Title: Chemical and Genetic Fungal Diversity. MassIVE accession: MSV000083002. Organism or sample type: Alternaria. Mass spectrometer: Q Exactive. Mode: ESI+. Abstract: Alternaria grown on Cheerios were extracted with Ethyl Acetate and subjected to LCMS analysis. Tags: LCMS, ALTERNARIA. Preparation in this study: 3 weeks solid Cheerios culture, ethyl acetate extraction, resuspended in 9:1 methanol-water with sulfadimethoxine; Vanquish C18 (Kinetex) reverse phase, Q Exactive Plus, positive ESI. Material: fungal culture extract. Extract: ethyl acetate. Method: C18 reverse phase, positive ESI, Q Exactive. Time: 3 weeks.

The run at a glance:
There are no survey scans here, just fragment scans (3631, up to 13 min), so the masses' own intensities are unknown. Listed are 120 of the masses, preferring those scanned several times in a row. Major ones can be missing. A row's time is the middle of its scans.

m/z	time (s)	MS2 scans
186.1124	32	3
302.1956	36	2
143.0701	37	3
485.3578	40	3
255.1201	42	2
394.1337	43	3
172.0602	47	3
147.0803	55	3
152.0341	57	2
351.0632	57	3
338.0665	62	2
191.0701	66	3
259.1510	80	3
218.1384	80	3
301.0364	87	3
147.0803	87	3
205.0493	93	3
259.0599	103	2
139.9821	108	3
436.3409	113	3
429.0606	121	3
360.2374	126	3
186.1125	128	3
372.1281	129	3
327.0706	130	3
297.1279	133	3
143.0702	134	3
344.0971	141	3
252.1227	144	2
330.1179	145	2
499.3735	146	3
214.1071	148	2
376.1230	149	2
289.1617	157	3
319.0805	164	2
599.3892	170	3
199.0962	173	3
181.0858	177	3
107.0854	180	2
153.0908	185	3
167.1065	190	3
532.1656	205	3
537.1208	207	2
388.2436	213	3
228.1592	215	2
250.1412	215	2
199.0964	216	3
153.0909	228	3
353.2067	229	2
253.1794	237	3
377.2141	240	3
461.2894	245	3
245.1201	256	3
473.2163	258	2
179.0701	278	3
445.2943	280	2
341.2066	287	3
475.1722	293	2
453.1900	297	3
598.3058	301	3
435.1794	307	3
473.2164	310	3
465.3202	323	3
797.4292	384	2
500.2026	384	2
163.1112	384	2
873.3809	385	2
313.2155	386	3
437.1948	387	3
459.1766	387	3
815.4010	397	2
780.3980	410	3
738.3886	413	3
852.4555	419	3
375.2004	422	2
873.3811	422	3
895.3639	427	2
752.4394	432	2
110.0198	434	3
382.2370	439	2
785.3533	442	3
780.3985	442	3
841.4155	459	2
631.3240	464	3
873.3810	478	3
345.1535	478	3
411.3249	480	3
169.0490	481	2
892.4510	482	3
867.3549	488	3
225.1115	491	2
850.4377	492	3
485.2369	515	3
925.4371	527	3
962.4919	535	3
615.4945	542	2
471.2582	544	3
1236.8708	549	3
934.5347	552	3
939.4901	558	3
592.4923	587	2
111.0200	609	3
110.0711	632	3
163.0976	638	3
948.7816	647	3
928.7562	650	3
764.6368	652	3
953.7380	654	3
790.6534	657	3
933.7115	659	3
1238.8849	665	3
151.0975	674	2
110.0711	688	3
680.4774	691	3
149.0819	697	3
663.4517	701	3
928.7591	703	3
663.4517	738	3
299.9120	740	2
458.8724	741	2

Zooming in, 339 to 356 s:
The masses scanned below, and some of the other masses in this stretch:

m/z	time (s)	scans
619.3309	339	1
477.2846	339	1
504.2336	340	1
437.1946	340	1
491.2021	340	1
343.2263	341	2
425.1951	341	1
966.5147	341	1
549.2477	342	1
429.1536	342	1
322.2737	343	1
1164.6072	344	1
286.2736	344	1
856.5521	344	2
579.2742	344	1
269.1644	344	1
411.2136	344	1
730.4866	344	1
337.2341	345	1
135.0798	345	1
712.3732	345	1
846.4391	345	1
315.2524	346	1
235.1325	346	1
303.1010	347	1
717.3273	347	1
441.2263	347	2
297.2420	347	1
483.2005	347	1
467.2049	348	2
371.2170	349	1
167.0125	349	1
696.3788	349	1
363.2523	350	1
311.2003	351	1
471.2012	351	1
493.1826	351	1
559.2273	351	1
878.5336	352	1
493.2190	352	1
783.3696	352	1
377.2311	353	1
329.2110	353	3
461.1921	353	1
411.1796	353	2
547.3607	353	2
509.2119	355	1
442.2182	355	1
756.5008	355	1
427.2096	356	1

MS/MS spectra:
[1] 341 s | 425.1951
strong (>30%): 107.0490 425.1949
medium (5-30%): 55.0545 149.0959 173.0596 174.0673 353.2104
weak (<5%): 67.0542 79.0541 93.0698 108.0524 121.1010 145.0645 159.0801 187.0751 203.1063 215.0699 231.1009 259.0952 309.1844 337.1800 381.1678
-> Ion formula C25H29O6+; adduct and structure open. May be an in-source fragment.
Peak assignments:
- 425.1949 C25H29O6+ (precursor)
- 381.1678 C23H25O5+ loss of C2H4O
- 353.2104 C23H29O3+ loss of C2O3
- 337.1800 C22H25O3+ loss of C3H4O3
- 309.1844 C21H25O2+
- 259.0952 C15H15O4+
- 231.1009 C14H15O3+
- 203.1063 C13H15O2+
- 187.0751 C12H11O2+
- 174.0673 C11H10O2+•
- 173.0596 C11H9O2+
- 159.0801 C11H11O+
- 149.0959 C10H13O+
- 145.0645 C10H9O+
- 121.1010 C9H13+
- 107.0490 C7H7O+
- 93.0698 C7H9+
- 79.0541 C6H7+
- 67.0542 C5H7+
- 55.0545 C4H7+

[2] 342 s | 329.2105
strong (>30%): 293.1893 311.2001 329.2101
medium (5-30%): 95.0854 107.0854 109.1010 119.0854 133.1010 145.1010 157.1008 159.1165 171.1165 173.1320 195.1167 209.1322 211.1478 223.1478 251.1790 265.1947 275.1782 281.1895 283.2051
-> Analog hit: 5,9-dimethyltetracyclo[11.2.1.0,.0,]hexadecane-5,14-dicarboxylic acid | CC1(C(=O)O)CCCC2(C)C3CCC4CC3(CCC12)CC4C(=O)O | [M+H-H2O]+ | delta +12.0000 | +C. Ion formula C21H29O3+. The scaffold is a hypothesis.
Peak assignments:
- 329.2101 C21H29O3+ (precursor)
- 311.2001 C21H27O2+ loss of H2O
- 293.1893 C21H25O+ loss of 2 H2O
- 283.2051 C20H27O+ loss of CH2O2
- 281.1895 C20H25O+ loss of CH4O2
- 275.1782 C21H23+ loss of 3 H2O
- 265.1947 C20H25+ loss of CH2O2 + H2O
- 251.1790 C19H23+ loss of C2H6O3
- 223.1478 C17H19+
- 211.1478 C16H19+
- 209.1322 C16H17+
- 195.1167 C15H15+
- 173.1320 C13H17+
- 171.1165 C13H15+
- 159.1165 C12H15+
- 157.1008 C12H13+
- 145.1010 C11H13+
- 133.1010 C10H13+
- 119.0854 C9H11+
- 107.0854 C8H11+
- 95.0854 C7H11+

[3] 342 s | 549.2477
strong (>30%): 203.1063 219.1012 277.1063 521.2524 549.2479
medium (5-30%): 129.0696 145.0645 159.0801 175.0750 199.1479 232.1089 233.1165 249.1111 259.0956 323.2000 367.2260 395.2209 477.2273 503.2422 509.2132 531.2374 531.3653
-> Neutral losses: H2O to 531.2374, CO to 521.2524, CH2O2 to 503.2422. Formula candidates: C32H37O8+, score 0.82. Assuming C32H37O8+: fragment formulas: 531.2374 C32H35O7+, 521.2524 C31H37O7+, 503.2422 C31H35O6+, 477.2273 C29H33O6+, 395.2209 C25H31O4+, 367.2260 C24H31O3+, 323.2000 C22H27O2+, 277.1063 C15H17O5+, 259.0956 C15H15O4+, 249.1111 C14H17O4+, 233.1165 C14H17O3+, 219.1012 C13H15O3+, 203.1063 C13H15O2+, 199.1479 C15H19+, 175.0750 C11H11O2+, 159.0801 C11H11O+, 145.0645 C10H9O+, 129.0696 C10H9+.

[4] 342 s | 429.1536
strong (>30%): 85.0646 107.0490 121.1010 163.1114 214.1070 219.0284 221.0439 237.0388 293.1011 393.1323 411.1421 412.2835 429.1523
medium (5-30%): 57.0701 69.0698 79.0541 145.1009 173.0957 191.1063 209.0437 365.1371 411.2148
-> Ion formula C23H25O8+; adduct and structure open.
Peak assignments:
- 429.1523 C23H25O8+ (precursor)
- 411.1421 C23H23O7+ loss of H2O
- 393.1323 C23H21O6+ loss of 2 H2O
- 365.1371 C22H21O5+ loss of CH2O2 + H2O
- 293.1011 C15H17O6+
- 237.0388 C11H9O6+
- 221.0439 C11H9O5+
- 219.0284 C11H7O5+
- 209.0437 C10H9O5+
- 191.1063 C12H15O2+
- 173.0957 C12H13O+
- 163.1114 C11H15O+
- 145.1009 C11H13+
- 121.1010 C9H13+
- 107.0490 C7H7O+
- 85.0646 C5H9O+
- 79.0541 C6H7+
- 69.0698 C5H9+
- 57.0701 C4H9+

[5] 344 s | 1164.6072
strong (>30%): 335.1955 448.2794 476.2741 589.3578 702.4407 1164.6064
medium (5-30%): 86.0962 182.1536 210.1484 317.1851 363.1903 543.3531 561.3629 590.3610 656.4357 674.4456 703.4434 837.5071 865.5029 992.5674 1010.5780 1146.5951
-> Neutral losses: H2O to 1146.5951. Small ions: 86.0962 C5H12N+.

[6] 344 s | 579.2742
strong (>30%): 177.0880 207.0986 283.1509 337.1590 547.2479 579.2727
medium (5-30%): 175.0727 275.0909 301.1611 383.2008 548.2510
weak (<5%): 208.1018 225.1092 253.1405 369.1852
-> Neutral losses: CH4O to 547.2479.

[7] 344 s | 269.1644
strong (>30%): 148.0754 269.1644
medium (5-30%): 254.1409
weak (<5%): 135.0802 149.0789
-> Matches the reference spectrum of Michler`s ketone. Formula C17H20N2O, ion [M+H]+, structure CN(C)c1ccc(C(=O)c2ccc(N(C)C)cc2)cc1. Belongs to Benzene and substituted derivatives.
Peak assignments:
- 269.1644 C17H21N2O+ (precursor)
- 254.1409 C16H18N2O+•
- 148.0754 C9H10NO+ (piece *C(=O)c1ccc(N(C)C)cc1)

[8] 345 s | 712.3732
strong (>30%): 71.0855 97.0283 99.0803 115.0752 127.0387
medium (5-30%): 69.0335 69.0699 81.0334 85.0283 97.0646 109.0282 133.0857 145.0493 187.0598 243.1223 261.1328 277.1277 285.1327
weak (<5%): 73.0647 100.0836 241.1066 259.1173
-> Tentative composition C32H58NO16+.
Peak assignments:
- 285.1327 C14H21O6+
- 277.1277 C12H21O7+
- 261.1328 C12H21O6+
- 243.1223 C12H19O5+
- 187.0598 C8H11O5+
- 145.0493 C6H9O4+
- 133.0857 C6H13O3+
- 127.0387 C6H7O3+
- 115.0752 C6H11O2+
- 109.0282 C6H5O2+
- 99.0803 C6H11O+
- 97.0646 C6H9O+
- 97.0283 C5H5O2+
- 85.0283 C4H5O2+
- 81.0334 C5H5O+
- 71.0855 C5H11+
- 69.0699 C5H9+
- 69.0335 C4H5O+

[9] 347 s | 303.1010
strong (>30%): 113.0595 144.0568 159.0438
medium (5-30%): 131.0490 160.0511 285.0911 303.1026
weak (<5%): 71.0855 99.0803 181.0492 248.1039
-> Ion formula C20H15O3+; adduct and structure open.
Peak assignments:
- 303.1026 C20H15O3+ (precursor)
- 285.0911 C20H13O2+ loss of H2O
- 160.0511 C10H8O2+•
- 159.0438 C10H7O2+
- 144.0568 C10H8O+•
- 131.0490 C9H7O+

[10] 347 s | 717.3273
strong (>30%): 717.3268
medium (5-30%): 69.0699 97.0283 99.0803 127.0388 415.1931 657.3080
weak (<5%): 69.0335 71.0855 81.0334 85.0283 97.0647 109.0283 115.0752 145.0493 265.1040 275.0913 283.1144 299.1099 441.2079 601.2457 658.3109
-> Neutral losses: C2H4O2 to 657.3080. Small ions: 145.0493 C6H9O4+, 127.0388 C6H7O3+, 115.0752 C6H11O2+, 109.0283 C6H5O2+, 99.0803 C6H11O+, 97.0647 C6H9O+, 97.0283 C5H5O2+, 85.0283 C4H5O2+, 81.0334 C5H5O+, 71.0855 C5H11+, 69.0699 C5H9+, 69.0335 C4H5O+. Formula candidates: C38H53O11S+, score 0.14; C32H54NaO16+, score 0.08.

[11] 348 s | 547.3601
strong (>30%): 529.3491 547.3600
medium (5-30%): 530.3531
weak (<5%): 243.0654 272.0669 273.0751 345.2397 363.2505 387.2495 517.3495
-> Likely formula C30H52O7 ([M+Na]+, ion C30H52NaO7+). Class: Prenol lipids.
Peak assignments:
- 547.3600 C30H52NaO7+ (precursor)
- 529.3491 C30H50NaO6+ loss of H2O
- 387.2495 C22H36NaO4+
- 363.2505 C20H36NaO4+
- 345.2397 C20H34NaO3+

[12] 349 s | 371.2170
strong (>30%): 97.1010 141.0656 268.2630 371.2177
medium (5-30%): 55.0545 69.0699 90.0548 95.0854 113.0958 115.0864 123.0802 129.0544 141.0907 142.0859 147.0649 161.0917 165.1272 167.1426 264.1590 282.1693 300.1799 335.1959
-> Likely formula C21H32O4 ([M+Na]+, ion C21H32NaO4+). A better scan would help confirm this.
Peak assignments:
- 371.2177 C21H32NaO4+ (precursor)
- 167.1426 C11H19O+
- 165.1272 C11H17O+
- 147.0649 C6H11O4+
- 141.0907 C8H13O2+
- 129.0544 C6H9O3+
- 123.0802 C8H11O+
- 113.0958 C7H13O+
- 97.1010 C7H13+
- 95.0854 C7H11+
- 69.0699 C5H9+
- 55.0545 C4H7+

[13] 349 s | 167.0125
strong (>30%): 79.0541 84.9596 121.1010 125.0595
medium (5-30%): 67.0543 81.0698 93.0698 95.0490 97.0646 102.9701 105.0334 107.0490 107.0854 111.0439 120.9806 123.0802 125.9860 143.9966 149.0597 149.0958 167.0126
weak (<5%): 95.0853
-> Likely calcium adduct ion: CaC5H7N2O2+. A better scan would help confirm this.

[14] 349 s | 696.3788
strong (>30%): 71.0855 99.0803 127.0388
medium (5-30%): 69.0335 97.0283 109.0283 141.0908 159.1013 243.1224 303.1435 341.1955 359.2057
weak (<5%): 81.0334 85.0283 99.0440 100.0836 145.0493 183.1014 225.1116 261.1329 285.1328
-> Likely formula C32H54O15 ([M+NH4]+, ion C32H58NO15+).
Peak assignments:
- 359.2057 C18H31O7+
- 341.1955 C18H29O6+
- 303.1435 C14H23O7+
- 243.1224 C12H19O5+
- 183.1014 C10H15O3+
- 159.1013 C8H15O3+
- 145.0493 C6H9O4+
- 141.0908 C8H13O2+
- 127.0388 C6H7O3+
- 109.0283 C6H5O2+
- 99.0803 C6H11O+
- 97.0283 C5H5O2+
- 81.0334 C5H5O+
- 71.0855 C5H11+
- 69.0335 C4H5O+

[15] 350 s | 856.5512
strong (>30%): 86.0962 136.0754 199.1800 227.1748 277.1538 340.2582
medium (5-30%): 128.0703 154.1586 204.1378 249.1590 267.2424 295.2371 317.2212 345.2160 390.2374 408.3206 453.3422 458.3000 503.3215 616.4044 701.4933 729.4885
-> Small ions: 154.1586 C10H20N+, 136.0754 C8H10NO+, 128.0703 C6H10NO2+, 86.0962 C5H12N+.

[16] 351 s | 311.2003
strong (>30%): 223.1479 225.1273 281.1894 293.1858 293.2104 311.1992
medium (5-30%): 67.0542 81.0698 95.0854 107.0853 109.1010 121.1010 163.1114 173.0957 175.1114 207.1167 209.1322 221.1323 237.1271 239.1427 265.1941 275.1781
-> Ion formula C21H27O2+; adduct and structure open.
Peak assignments:
- 311.1992 C21H27O2+ (precursor)
- 281.1894 C20H25O+ loss of CH2O
- 275.1781 C21H23+ loss of 2 H2O
- 265.1941 C20H25+ loss of CH2O2
- 239.1427 C17H19O+ loss of C4H8O
- 237.1271 C17H17O+ loss of C4H10O
- 225.1273 C16H17O+ loss of C5H10O
- 223.1479 C17H19+ loss of C4H8O2
- 221.1323 C17H17+ loss of C4H10O2
- 209.1322 C16H17+
- 207.1167 C16H15+
- 175.1114 C12H15O+
- 173.0957 C12H13O+
- 163.1114 C11H15O+
- 121.1010 C9H13+
- 109.1010 C8H13+
- 107.0853 C8H11+
- 95.0854 C7H11+
- 81.0698 C6H9+
- 67.0542 C5H7+

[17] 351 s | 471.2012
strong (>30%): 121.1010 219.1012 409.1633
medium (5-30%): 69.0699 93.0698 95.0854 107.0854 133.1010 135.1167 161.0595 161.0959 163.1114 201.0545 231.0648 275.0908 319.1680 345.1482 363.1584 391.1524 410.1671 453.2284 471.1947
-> Likely formula C26H30O8 ([M+H]+, ion C26H31O8+).
Peak assignments:
- 409.1633 C24H25O6+ loss of C2H6O2
- 391.1524 C24H23O5+
- 363.1584 C23H23O4+
- 345.1482 C23H21O3+
- 319.1680 C22H23O2+
- 275.0908 C15H15O5+
- 231.0648 C13H11O4+
- 219.1012 C13H15O3+
- 201.0545 C12H9O3+
- 163.1114 C11H15O+
- 161.0959 C11H13O+
- 161.0595 C10H9O2+
- 135.1167 C10H15+
- 133.1010 C10H13+
- 121.1010 C9H13+
- 107.0854 C8H11+
- 95.0854 C7H11+
- 93.0698 C7H9+
- 69.0699 C5H9+

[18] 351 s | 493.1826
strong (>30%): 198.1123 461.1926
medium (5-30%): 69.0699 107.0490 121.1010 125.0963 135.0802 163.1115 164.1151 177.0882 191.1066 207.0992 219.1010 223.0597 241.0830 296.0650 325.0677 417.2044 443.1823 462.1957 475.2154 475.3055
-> Elutes with scan 17, and the two masses fit one molecule, C26H30O8, as [M+H]+ there and [M+Na]+ here. That would make the ion C26H30NaO8+.
Peak assignments:
- 325.0677 C16H14NaO6+
- 296.0650 C15H13NaO5+•
- 241.0830 C13H14NaO3+
- 223.0597 C11H11O5+
- 219.1010 C13H15O3+
- 207.0992 C10H16NaO3+
- 191.1066 C12H15O2+
- 177.0882 C9H14NaO2+
- 163.1115 C11H15O+
- 135.0802 C9H11O+
- 125.0963 C8H13O+
- 121.1010 C9H13+
- 107.0490 C7H7O+
- 69.0699 C5H9+

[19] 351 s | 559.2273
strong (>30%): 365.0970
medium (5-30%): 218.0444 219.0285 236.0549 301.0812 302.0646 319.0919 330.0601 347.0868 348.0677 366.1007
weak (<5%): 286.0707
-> Ion formula C28H35N2O10+; adduct and structure open.
Peak assignments:
- 365.0970 C16H17N2O8+
- 347.0868 C16H15N2O7+
- 330.0601 C16H12NO7+
- 319.0919 C15H15N2O6+
- 302.0646 C15H12NO6+
- 301.0812 C15H13N2O5+
- 236.0549 C11H10NO5+
- 219.0285 C11H7O5+
- 218.0444 C11H8NO4+

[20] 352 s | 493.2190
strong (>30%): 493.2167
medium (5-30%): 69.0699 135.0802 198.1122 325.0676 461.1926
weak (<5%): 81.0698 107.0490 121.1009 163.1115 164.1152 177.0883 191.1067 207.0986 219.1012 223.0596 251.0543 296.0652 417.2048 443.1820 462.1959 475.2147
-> Tentative composition C27H34NaO7+.
Peak assignments:
- 493.2167 C27H34NaO7+ (precursor)
- 461.1926 C26H30NaO6+ loss of CH4O
- 417.2048 C27H29O4+
- 325.0676 C16H14NaO6+
- 296.0652 C15H13NaO5+•
- 251.0543 C12H11O6+
- 223.0596 C11H11O5+
- 219.1012 C13H15O3+
- 207.0986 C10H16NaO3+
- 191.1067 C12H15O2+
- 177.0883 C9H14NaO2+
- 163.1115 C11H15O+
- 135.0802 C9H11O+
- 121.1009 C9H13+
- 107.0490 C7H7O+
- 81.0698 C6H9+
- 69.0699 C5H9+

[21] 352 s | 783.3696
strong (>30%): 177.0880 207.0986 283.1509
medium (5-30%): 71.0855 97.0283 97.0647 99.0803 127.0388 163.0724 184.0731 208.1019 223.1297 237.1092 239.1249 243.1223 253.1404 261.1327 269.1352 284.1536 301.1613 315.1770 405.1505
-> Small ions: 127.0388 C6H7O3+, 99.0803 C6H11O+, 97.0647 C6H9O+, 97.0283 C5H5O2+, 71.0855 C5H11+.

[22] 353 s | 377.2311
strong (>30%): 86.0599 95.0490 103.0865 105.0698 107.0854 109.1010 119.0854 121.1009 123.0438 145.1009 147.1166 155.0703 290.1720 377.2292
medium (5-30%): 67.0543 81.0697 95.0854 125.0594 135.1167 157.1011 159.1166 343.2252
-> Likely formula C22H32O5 ([M+H]+, ion C22H33O5+).
Peak assignments:
- 377.2292 C22H33O5+ (precursor)
- 159.1166 C12H15+
- 157.1011 C12H13+
- 155.0703 C8H11O3+
- 147.1166 C11H15+
- 145.1009 C11H13+
- 135.1167 C10H15+
- 125.0594 C7H9O2+
- 123.0438 C7H7O2+
- 121.1009 C9H13+
- 119.0854 C9H11+
- 109.1010 C8H13+
- 107.0854 C8H11+
- 105.0698 C8H9+
- 95.0854 C7H11+
- 95.0490 C6H7O+
- 81.0697 C6H9+
- 67.0543 C5H7+

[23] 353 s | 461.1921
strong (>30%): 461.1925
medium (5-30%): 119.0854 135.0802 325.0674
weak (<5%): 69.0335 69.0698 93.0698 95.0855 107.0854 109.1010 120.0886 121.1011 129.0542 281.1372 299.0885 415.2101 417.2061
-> Likely formula C26H30O6 ([M+Na]+, ion C26H30NaO6+). A better scan would help confirm this.
Peak assignments:
- 461.1925 C26H30NaO6+ (precursor)
- 325.0674 C16H14NaO6+
- 299.0885 C15H16NaO5+
- 135.0802 C9H11O+
- 119.0854 C9H11+
- 107.0854 C8H11+
- 69.0335 C4H5O+

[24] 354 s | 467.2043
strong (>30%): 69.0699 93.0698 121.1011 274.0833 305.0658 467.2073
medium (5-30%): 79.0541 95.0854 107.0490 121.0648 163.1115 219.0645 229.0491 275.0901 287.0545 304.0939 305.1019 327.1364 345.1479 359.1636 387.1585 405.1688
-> Tentative composition C27H31O7+.
Peak assignments:
- 467.2073 C27H31O7+ (precursor)
- 405.1688 C25H25O5+ loss of C2H6O2
- 387.1585 C25H23O4+
- 359.1636 C24H23O3+
- 345.1479 C23H21O3+
- 305.1019 C16H17O6+
- 305.0658 C15H13O7+
- 304.0939 C16H16O6+•
- 287.0545 C15H11O6+
- 275.0901 C15H15O5+
- 274.0833 C15H14O5+•
- 229.0491 C13H9O4+
- 219.0645 C12H11O4+
- 163.1115 C11H15O+
- 121.1011 C9H13+
- 121.0648 C8H9O+
- 107.0490 C7H7O+
- 95.0854 C7H11+
- 93.0698 C7H9+
- 79.0541 C6H7+
- 69.0699 C5H9+

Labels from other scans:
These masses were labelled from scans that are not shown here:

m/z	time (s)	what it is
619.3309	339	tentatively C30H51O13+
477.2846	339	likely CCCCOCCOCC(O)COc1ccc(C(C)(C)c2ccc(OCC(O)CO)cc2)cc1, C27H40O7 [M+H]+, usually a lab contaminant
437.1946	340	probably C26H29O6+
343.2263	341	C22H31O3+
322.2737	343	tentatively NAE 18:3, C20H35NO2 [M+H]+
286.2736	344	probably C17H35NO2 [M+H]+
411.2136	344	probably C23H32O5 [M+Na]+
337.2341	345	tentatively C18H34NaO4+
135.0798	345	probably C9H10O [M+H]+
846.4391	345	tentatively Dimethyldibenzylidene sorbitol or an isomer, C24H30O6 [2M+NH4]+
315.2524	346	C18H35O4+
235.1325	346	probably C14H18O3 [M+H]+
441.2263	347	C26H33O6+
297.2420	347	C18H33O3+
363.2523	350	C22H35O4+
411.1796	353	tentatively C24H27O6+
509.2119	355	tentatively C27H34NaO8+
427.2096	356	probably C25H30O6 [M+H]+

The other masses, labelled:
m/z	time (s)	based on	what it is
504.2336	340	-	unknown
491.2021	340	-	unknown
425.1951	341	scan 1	C25H29O6+
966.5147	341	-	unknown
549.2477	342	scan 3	unknown
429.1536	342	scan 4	C23H25O8+
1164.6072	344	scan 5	unknown
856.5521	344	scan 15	unknown
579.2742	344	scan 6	unknown
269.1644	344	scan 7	putatively Michler`s ketone, C17H20N2O [M+H]+, usually a lab contaminant
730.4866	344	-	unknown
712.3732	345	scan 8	tentatively C32H58NO16+
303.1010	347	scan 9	C20H15O3+
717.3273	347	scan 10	unknown
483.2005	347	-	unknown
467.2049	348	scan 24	tentatively C27H31O7+
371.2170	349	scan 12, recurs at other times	probably C21H32O4 [M+Na]+ (perhaps background, or a peak's tail)
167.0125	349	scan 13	probably a calcium adduct ion
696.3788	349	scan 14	probably C32H54O15 [M+NH4]+
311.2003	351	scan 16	C21H27O2+
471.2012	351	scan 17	probably C26H30O8 [M+H]+
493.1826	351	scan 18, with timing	probably [M+Na]+ of the molecule that gives 471.2012 (C26H30O8)
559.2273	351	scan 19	C28H35N2O10+
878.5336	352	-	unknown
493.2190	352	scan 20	tentatively C27H34NaO7+
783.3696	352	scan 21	unknown
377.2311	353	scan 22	probably C22H32O5 [M+H]+
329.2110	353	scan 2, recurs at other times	C21H29O3+ (perhaps background, or a peak's tail)
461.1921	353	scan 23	probably C26H30O6 [M+Na]+
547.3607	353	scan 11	probably C30H52O7 [M+Na]+
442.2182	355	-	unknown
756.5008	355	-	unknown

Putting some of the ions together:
- At 351 s, 2 masses probably come from one molecule, C26H30O8: 471.2012 [M+H]+ and 493.1826 [M+Na]+.